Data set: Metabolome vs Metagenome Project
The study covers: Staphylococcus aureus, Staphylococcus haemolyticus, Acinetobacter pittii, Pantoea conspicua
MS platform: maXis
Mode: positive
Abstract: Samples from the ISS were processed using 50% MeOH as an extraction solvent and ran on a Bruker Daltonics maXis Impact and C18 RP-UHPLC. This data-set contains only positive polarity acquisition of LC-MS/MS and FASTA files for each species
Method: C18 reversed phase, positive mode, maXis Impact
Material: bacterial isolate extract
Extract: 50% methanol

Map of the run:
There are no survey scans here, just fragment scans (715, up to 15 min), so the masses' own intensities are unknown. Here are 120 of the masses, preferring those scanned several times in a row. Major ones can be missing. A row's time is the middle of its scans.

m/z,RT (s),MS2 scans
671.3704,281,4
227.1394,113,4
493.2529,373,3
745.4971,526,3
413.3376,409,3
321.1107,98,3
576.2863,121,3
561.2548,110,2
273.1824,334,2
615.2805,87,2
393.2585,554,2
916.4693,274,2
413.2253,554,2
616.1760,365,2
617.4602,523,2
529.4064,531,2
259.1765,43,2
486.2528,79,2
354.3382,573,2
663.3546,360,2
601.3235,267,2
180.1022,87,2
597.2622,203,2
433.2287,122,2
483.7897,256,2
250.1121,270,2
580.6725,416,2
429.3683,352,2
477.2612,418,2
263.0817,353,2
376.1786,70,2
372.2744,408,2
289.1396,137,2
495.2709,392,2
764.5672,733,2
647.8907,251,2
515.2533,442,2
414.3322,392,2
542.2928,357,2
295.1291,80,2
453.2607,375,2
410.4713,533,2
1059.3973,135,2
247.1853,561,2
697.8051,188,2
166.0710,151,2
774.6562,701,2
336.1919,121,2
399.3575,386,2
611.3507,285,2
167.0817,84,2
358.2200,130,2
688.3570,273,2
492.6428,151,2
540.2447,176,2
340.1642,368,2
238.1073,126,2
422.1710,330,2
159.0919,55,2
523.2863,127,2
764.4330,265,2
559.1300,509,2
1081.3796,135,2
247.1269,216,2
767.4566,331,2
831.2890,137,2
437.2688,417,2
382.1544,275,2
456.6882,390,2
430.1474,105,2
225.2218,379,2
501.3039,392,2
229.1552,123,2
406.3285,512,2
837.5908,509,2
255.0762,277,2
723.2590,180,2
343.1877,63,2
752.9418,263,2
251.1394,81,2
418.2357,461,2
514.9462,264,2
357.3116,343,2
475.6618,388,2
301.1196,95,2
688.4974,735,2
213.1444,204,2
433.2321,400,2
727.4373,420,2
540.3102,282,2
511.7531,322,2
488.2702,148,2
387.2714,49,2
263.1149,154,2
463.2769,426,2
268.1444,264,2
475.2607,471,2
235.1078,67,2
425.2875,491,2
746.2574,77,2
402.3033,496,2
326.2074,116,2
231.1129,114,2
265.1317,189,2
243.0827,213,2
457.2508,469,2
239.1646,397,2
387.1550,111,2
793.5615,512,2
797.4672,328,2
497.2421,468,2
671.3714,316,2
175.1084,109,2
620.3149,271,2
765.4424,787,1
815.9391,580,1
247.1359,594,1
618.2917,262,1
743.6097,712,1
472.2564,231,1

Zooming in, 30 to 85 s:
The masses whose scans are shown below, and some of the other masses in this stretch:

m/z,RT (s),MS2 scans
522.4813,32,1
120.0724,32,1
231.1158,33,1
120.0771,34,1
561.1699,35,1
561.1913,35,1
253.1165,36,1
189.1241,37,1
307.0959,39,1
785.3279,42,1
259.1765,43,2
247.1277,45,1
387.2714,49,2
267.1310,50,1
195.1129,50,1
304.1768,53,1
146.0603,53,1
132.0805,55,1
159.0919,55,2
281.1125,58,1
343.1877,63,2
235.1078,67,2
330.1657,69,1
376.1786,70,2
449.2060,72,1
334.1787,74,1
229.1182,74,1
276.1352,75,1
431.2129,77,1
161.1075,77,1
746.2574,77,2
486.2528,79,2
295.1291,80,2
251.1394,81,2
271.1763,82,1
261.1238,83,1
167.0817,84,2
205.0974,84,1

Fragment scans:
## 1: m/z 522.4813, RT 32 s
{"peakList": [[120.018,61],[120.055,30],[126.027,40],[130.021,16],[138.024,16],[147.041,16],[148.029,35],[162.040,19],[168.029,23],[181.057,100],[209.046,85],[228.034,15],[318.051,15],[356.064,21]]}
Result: Fragments with one fitting formula: 120.055 C6H6N3+.

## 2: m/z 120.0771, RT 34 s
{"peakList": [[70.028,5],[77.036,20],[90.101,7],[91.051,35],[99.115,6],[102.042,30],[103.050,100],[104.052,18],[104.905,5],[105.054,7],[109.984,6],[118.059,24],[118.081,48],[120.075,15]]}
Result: Losses from the precursor: NH3 to 103.050. Fragments with one fitting formula: 103.050 C3H7N2O2+.

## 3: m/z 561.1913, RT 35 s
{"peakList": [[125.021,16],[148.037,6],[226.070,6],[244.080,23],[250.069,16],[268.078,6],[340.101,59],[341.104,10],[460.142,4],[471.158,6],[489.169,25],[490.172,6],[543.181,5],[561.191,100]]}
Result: C21H34N2NaO14+; most likely C21H34N2O14 as [M+Na]+. No structure assigned. Confidence 0.99. Class: Organooxygen compounds.
Candidates for C21H34N2O14 [M+Na]+, with the chance of each:
- CC(=O)NC1C(O)OC(CO)C(OC2OC(COC(C)=O)C(O)C(OC(C)C(=O)O)C2NC(C)=O)C1O (in silico) 0.13
- (NAG)(DAM)-None, CC(=O)NC1C(OC2C(COC(C)=O)OC(O)C(NC(C)=O)C2OC(C)C(=O)O)OC(CO)C(O)C1O 0.12
- (DAG)(NAM)-None, CC(=O)NC1C(OC2C(CO)OC(O)C(NC(C)=O)C2OC(C)C(=O)O)OC(COC(C)=O)C(O)C1O 0.04
- not listed 0.71
Peak formulas, by exact mass:
- 125.021 C4H6NaO3+
- 148.037 C6H7NNaO2+
- 244.080 C8H15NNaO6+
- 268.078 C10H15NNaO6+
- 543.181 C21H32N2NaO13+
- 561.191 precursor

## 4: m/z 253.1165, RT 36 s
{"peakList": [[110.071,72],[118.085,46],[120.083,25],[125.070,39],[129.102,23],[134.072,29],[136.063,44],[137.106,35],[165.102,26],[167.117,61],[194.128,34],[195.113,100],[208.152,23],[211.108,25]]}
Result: Ion formula probably C10H18N2NaO4+. Another ion of the same compound would help confirm this.

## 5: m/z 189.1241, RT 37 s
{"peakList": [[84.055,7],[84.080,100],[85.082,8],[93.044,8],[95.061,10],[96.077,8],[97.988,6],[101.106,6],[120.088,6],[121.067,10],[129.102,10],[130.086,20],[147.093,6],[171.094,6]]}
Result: Tentatively N-alpha-acetyllysine, CC(=O)NC(CCCCN)C(=O)O (C8H16N2O3, [M+H]+). Confidence 0.58. Class: Carboxylic acids and derivatives.
Candidates for C8H16N2O3 [M+H]+, with the chance of each:
- N-alpha-acetyllysine, CC(=O)NC(CCCCN)C(=O)O 0.58
- not listed 0.42
Peak formulas, by exact mass:
- 84.080 C5H10N+
- 95.061 C5H7N2+
- 129.102 C6H13N2O+
- 130.086 C6H12NO2+

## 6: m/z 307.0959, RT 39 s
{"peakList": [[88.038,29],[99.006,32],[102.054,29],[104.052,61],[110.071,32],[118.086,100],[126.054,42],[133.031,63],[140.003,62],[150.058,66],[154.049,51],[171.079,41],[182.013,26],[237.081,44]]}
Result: The ion is C11H19N2O6S+. Confidence 1.00. Class: Carboxylic acids and derivatives.
Peak formulas, by exact mass:
- 88.038 C3H6NO2+
- 102.054 C4H8NO2+
- 118.086 C5H12NO2+
- 133.031 C5H9O2S+
- 140.003 C5H4N2OS+•
- 150.058 C5H12NO2S+
- 154.049 C7H8NO3+

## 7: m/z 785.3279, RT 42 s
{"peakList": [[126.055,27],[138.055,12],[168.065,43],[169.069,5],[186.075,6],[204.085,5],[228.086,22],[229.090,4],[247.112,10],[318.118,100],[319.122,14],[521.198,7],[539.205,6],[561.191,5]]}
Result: Fragments with one fitting formula: 138.055 C7H8NO2+, 126.055 C6H8NO2+.

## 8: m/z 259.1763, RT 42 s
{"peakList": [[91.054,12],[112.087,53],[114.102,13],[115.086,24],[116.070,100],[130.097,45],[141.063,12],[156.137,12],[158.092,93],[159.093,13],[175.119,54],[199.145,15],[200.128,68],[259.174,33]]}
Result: C11H23N4O3+; most likely C11H22N4O3 as [M+H]+. No structure assigned. Confidence 0.97. Class: Carboxylic acids and derivatives.
Candidates for C11H22N4O3 [M+H]+, with the chance of each:
- Arg-C5:0, CCCCC(=O)NC(CCCNC(=N)N)C(=O)O (in silico) 0.12
- CC(C)CC(=O)NC(CCCNC(=N)N)C(=O)O (in silico) 0.06
- not listed 0.82
Peak formulas, by exact mass:
- 91.054 C7H7+
- 112.087 C5H10N3+
- 114.102 C5H12N3+
- 115.086 C5H11N2O+
- 116.070 C5H10NO2+
- 130.097 C5H12N3O+
- 156.137 C9H18NO+
- 158.092 C6H12N3O2+
- 175.119 C6H15N4O2+
- 199.145 C10H19N2O2+
- 200.128 C10H18NO3+
- 259.174 precursor

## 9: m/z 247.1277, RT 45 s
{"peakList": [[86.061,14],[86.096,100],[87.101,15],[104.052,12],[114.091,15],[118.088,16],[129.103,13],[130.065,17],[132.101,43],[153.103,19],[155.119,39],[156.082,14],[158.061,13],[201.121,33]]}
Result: The ion is C10H19N2O5+. A better scan would help confirm this.

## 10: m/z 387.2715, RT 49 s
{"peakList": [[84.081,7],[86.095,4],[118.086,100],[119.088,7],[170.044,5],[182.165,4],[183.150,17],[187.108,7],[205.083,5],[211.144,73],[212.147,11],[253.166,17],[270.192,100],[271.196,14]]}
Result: Fragments with one fitting formula: 118.086 C5H12NO2+, 84.081 C5H10N+.

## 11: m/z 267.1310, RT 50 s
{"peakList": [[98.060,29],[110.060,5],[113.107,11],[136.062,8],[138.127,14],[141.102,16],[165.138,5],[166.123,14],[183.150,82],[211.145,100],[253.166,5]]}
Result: Fragments with one fitting formula: 166.123 C10H16NO+, 138.127 C9H16N+, 113.107 C6H13N2+.

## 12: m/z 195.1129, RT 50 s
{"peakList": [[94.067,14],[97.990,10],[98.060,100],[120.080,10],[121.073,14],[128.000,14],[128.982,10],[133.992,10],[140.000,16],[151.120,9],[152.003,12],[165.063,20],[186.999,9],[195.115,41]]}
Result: The ion is C10H15N2O2+. Confidence 0.91.
Peak formulas, by exact mass:
- 98.060 C5H8NO+
- 120.080 C8H10N+

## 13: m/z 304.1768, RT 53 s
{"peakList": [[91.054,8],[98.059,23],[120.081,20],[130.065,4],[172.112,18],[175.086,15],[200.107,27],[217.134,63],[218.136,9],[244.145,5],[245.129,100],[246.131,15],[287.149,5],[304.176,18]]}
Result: Likely N=C(N)NCCCC1NC(=O)C(Cc2ccccc2)NC1=O or a close isomer (C15H21N5O2, [M+H]+). Confidence 0.74. Class: Carboxylic acids and derivatives.
Peak formulas, by exact mass:
- 91.054 C7H7+
- 98.059 C5H8NO+
- 120.081 C8H10N+
- 130.065 C9H8N+
- 172.112 C12H14N+
- 175.086 C10H11N2O+
- 200.107 C13H14NO+
- 217.134 C13H17N2O+
- 244.145 C14H18N3O+
- 245.129 C14H17N2O2+
- 287.149 C15H19N4O2+
- 304.176 precursor

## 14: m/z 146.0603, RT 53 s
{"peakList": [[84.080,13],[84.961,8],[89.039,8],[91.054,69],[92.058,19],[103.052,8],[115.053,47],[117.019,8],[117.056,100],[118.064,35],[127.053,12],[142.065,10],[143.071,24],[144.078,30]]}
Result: The ion is C9H8NO+. Confidence 1.00. Class: Indoles and derivatives.
Peak formulas, by exact mass:
- 89.039 C7H5+
- 91.054 C7H7+
- 117.056 C8H7N+•
- 118.064 C8H8N+

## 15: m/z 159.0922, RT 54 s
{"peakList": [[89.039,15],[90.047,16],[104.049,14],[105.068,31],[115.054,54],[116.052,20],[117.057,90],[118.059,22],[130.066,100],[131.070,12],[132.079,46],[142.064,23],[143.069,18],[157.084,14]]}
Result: Ion formula probably C10H11N2+. The call may need more than this one scan. Confidence 0.61.
Peak formulas, by exact mass:
- 89.039 C7H5+
- 90.047 C7H6+•
- 104.049 C7H6N+
- 115.054 C9H7+
- 117.057 C8H7N+•
- 130.066 C9H8N+

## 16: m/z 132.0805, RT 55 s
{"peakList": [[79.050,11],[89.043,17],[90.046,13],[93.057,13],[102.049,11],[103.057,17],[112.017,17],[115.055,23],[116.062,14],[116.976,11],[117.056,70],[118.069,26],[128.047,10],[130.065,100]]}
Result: The ion is C9H10N+. May be an in-source fragment.

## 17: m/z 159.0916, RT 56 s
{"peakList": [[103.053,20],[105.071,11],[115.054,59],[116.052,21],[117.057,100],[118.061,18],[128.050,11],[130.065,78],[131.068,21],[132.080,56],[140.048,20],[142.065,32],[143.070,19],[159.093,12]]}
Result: C10H11N2+; most likely C10H10N2 as [M+H]+. No structure assigned. Confidence 0.92.
Candidates for C10H10N2 [M+H]+, with the chance of each:
- 1,2,3,4-tetrahydropyrrolo[2,3-b]indole, c1ccc2c3c([nH]c2c1)NCC3 0.39
- 3-(aziridin-2-yl)-1H-indole, c1ccc2c(C3CN3)c[nH]c2c1 0.10
- 2-(1H-indol-3-yl)ethanimine, N=CCc1c[nH]c2ccccc12 0.06
- not listed 0.45
Peak formulas, by exact mass:
- 115.054 C9H7+
- 117.057 C8H7N+•
- 128.050 C9H6N+
- 130.065 C9H8N+
- 132.080 C9H10N+
- 142.065 C10H8N+
- 159.093 precursor

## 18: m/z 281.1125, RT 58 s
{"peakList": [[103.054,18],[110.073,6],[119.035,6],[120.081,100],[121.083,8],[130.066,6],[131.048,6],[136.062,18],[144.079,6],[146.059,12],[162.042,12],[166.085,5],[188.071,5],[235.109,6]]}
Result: C13H17N2O5+; most likely C13H16N2O5 as [M+H]+. No structure assigned. Confidence 0.87. Class: Carboxylic acids and derivatives.
Candidates for C13H16N2O5 [M+H]+, with the chance of each:
- H-phe-asp-oh, NC(Cc1ccccc1)C(=O)NC(CC(=O)O)C(=O)O 0.10
- beta-aspartyl-phenylalanine, NC(CC(=O)NC(Cc1ccccc1)C(=O)O)C(=O)O 0.09
- Asp-Phe, NC(CC(=O)O)C(=O)NC(Cc1ccccc1)C(=O)O 0.08
- O=C(O)NCCC(=O)NC(Cc1ccccc1)C(=O)O (in silico) 0.05
- not listed 0.68
Peak formulas, by exact mass:
- 103.054 C8H7+
- 120.081 C8H10N+
- 131.048 C9H7O+
- 146.059 C9H8NO+
- 162.042 C8H6N2O2+•
- 166.085 C9H12NO2+
- 188.071 C11H10NO2+

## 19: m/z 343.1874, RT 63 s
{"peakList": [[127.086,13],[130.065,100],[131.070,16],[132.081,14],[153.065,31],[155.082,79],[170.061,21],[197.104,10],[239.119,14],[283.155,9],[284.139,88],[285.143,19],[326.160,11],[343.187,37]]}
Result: Tentatively NC(N)=NCCCC1NC(=O)C(Cc2c[nH]c3ccccc23)NC1=O or a related isomer (C17H22N6O2, [M+H]+). Confidence 0.52. Class: Indoles and derivatives.
Peak formulas, by exact mass:
- 127.086 C6H11N2O+
- 130.065 C9H8N+
- 132.081 C9H10N+
- 153.065 C7H9N2O2+
- 155.082 C7H11N2O2+
- 197.104 C8H13N4O2+
- 239.119 C15H15N2O+
- 283.155 C16H19N4O+
- 284.139 C16H18N3O2+
- 326.160 C17H20N5O2+
- 343.187 precursor

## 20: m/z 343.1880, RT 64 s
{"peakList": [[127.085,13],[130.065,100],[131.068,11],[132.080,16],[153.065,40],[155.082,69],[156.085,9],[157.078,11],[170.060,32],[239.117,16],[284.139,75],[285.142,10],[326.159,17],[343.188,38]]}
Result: Tentatively NC(N)=NCCCC1NC(=O)C(Cc2c[nH]c3ccccc23)NC1=O or a related isomer (C17H22N6O2, [M+H]+). Confidence 0.52. Class: Indoles and derivatives.
Peak formulas, by exact mass:
- 130.065 C9H8N+
- 132.080 C9H10N+
- 153.065 C7H9N2O2+
- 155.082 C7H11N2O2+
- 170.060 C11H8NO+
- 239.117 C15H15N2O+
- 284.139 C16H18N3O2+
- 326.159 C17H20N5O2+
- 343.188 precursor

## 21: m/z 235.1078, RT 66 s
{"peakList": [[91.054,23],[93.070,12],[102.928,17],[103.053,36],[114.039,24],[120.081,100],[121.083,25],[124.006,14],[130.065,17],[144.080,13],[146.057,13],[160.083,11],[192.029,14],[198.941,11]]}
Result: C12H15N2O3+; most likely C12H14N2O3 as [M+H]+. No structure assigned. Confidence 0.79.
Peak formulas, by exact mass:
- 91.054 C7H7+
- 93.070 C7H9+
- 103.053 C8H7+
- 120.081 C8H10N+
- 130.065 C9H8N+
- 144.080 C10H10N+

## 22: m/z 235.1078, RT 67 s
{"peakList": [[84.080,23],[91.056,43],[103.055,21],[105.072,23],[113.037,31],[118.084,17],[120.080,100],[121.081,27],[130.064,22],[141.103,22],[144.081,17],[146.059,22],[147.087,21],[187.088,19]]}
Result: C12H15N2O3+; most likely C12H14N2O3 as [M+H]+. No structure assigned. Some main peaks are unassigned, so the spectrum may be mixed.

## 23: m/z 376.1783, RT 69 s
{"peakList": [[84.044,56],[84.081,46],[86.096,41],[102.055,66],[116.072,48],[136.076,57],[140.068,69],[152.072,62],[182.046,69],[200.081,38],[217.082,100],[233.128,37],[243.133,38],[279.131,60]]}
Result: Fragments with one fitting formula: 136.076 C8H10NO+, 102.055 C4H8NO2+, 86.096 C5H12N+, 84.081 C5H10N+, 84.044 C4H6NO+. Possible markers: 136.076 (tyrosine immonium), 86.096 (leucine or isoleucine immonium), 84.081 (lysine or pipecolate immonium).

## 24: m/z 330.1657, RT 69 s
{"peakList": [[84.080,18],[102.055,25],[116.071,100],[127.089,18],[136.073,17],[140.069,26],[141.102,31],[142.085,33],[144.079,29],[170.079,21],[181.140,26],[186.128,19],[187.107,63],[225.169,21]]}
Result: Fragments with one fitting formula: 116.071 C5H10NO2+, 102.055 C4H8NO2+, 84.080 C5H10N+. Possible markers: 84.080 (lysine or pipecolate immonium).

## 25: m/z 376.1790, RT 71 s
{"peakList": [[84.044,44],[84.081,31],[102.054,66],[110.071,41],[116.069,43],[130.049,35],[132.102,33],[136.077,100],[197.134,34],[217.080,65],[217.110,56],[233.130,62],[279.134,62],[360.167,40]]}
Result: Fragments with one fitting formula: 130.049 C5H8NO3+, 102.054 C4H8NO2+, 84.081 C5H10N+, 84.044 C4H6NO+. Possible markers: 84.081 (lysine or pipecolate immonium), 84.044 (glutamate or glutamine fragment).

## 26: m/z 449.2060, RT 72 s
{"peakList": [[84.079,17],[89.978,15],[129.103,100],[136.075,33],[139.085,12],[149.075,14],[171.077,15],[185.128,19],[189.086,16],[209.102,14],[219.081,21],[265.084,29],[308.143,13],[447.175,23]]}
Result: Ion formula probably C18H33N4O7S+. A better scan would help confirm this. Confidence 0.73.
Peak formulas, by exact mass:
- 129.103 C6H13N2O+
- 136.075 C8H10NO+
- 171.077 C7H11N2O3+
- 185.128 C9H17N2O2+
- 189.086 C7H13N2O4+
- 209.102 C8H17O6+
- 219.081 C16H11O+
- 265.084 C9H17N2O5S+

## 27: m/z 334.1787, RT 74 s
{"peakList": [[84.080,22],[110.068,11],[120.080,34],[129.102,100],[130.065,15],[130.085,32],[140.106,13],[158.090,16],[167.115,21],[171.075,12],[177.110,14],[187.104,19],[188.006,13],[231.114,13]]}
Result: C14H28N3O4S+; most likely C14H27N3O4S as [M+H]+. No structure assigned. A better scan would help confirm this. Confidence 0.76.
Peak formulas, by exact mass:
- 120.080 C8H10N+
- 129.102 C6H13N2O+
- 130.065 C9H8N+
- 171.075 C7H11N2O3+

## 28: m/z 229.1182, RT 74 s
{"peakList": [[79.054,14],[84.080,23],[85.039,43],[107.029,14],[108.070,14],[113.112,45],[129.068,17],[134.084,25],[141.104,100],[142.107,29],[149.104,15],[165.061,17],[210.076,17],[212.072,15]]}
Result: Ion formula probably C10H17N2O4+. A better scan would help confirm this. Some main peaks are unassigned, so the spectrum may be mixed.

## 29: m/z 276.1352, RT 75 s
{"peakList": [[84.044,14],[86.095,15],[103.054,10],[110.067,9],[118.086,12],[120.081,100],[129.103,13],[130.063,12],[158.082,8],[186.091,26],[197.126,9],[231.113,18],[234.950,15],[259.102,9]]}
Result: Tentatively Cyclo(S-Phe-S-Gln), NC(=O)CCC1NC(=O)C(Cc2ccccc2)NC1=O or a related isomer (C14H17N3O3, [M+H]+). Confidence 0.52. Class: Carboxylic acids and derivatives. A better scan would help confirm this.
Peak formulas, by exact mass:
- 84.044 C4H6NO+
- 103.054 C8H7+
- 118.086 C5H12NO2+
- 120.081 C8H10N+
- 158.082 C7H12NO3+
- 186.091 C12H12NO+
- 231.113 C13H15N2O2+

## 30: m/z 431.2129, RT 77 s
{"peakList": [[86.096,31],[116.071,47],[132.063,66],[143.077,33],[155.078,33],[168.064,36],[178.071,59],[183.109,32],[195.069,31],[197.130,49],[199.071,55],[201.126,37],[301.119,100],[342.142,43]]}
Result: Fragments with one fitting formula: 116.071 C5H10NO2+, 86.096 C5H12N+. Possible markers: 86.096 (leucine or isoleucine immonium).

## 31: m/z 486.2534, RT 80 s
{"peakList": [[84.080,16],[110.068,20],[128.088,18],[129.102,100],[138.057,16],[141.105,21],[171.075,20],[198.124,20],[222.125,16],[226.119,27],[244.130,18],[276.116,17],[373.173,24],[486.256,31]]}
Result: Fragments with one fitting formula: 84.080 C5H10N+. Possible markers: 84.080 (lysine or pipecolate immonium).

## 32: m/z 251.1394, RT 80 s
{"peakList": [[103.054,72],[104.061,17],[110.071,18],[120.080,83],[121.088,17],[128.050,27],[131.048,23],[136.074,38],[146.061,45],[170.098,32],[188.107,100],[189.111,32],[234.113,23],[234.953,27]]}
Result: Ion formula probably C13H19N2O3+. Confidence 0.86.
Peak formulas, by exact mass:
- 103.054 C8H7+
- 104.061 C8H8+•
- 120.080 C8H10N+
- 121.088 C8H11N+•
- 131.048 C9H7O+
- 188.107 C12H14NO+
- 234.113 C13H16NO3+

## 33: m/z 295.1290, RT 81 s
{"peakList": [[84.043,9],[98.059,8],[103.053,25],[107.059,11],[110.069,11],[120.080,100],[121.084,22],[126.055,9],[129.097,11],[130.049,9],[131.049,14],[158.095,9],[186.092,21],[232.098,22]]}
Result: C14H19N2O5+; most likely C14H18N2O5 as [M+H]+. No structure assigned. Confidence 0.96. Class: Carboxylic acids and derivatives.
Candidates for C14H18N2O5 [M+H]+, with the chance of each:
- Glutamylphenylalanine, NC(CCC(=O)NC(Cc1ccccc1)C(=O)O)C(=O)O 0.35
- Gaburedin A, O=C(O)CCCNC(=O)NC(Cc1ccccc1)C(=O)O 0.04
- not listed 0.61
Peak formulas, by exact mass:
- 98.059 C5H8NO+
- 120.080 C8H10N+
- 126.055 C6H8NO2+
- 130.049 C5H8NO3+
- 131.049 C9H7O+
- 158.095 C11H12N+
- 186.092 C12H12NO+
- 232.098 C13H14NO3+

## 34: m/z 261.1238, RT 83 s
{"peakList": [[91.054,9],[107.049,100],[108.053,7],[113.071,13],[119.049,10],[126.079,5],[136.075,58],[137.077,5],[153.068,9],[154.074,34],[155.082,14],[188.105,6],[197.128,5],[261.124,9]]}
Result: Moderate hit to cyclo(tyrosyl-prolyl), O=C1C(Cc2ccc(O)cc2)N=C(O)C2CCCN12; C14H16N2O3 as [M+H]+. The formula is firmer than the structure.
Peak formulas, by exact mass:
- 91.054 C7H7+
- 107.049 C7H7O+
- 113.071 C5H9N2O+
- 119.049 C8H7O+
- 136.075 C8H10NO+
- 154.074 C7H10N2O2+•
- 155.082 C7H11N2O2+
- 261.124 precursor

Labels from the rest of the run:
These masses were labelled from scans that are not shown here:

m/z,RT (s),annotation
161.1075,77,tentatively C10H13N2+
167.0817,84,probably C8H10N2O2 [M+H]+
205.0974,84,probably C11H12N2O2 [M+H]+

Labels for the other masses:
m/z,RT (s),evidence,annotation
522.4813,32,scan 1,unknown
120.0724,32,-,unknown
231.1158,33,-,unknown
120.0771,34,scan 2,unknown
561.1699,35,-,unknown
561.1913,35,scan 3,probably C21H34N2O14 [M+Na]+
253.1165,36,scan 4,tentatively C10H18N2NaO4+
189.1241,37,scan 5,"tentatively N-alpha-acetyllysine, C8H16N2O3 [M+H]+"
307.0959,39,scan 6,C11H19N2O6S+
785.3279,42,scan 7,unknown
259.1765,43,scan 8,probably C11H22N4O3 [M+H]+
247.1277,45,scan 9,probably C10H19N2O5+
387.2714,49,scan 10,unknown
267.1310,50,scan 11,unknown
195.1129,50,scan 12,C10H15N2O2+
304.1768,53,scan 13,"likely N=C(N)NCCCC1NC(=O)C(Cc2ccccc2)NC1=O or an isomer, C15H21N5O2 [M+H]+"
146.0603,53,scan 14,C9H8NO+
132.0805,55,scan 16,probably C9H10N+
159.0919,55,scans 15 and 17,probably C10H10N2 [M+H]+
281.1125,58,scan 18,probably C13H16N2O5 [M+H]+
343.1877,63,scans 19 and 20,"tentatively NC(N)=NCCCC1NC(=O)C(Cc2c[nH]c3ccccc23)NC1=O or an isomer, C17H22N6O2 [M+H]+"
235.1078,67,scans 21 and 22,probably C12H14N2O3 [M+H]+
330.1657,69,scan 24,unknown
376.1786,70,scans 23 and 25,unknown
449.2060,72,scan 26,tentatively C18H33N4O7S+
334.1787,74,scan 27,probably C14H27N3O4S [M+H]+
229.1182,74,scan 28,tentatively C10H17N2O4+ (the spectrum may be mixed)
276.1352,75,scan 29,"tentatively Cyclo(S-Phe-S-Gln) or an isomer, C14H17N3O3 [M+H]+"
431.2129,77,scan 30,unknown
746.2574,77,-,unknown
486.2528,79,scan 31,unknown
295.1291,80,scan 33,probably C14H18N2O5 [M+H]+
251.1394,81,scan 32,tentatively C13H19N2O3+
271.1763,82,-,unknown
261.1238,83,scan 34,"tentatively cyclo(tyrosyl-prolyl) or an isomer, C14H16N2O3 [M+H]+"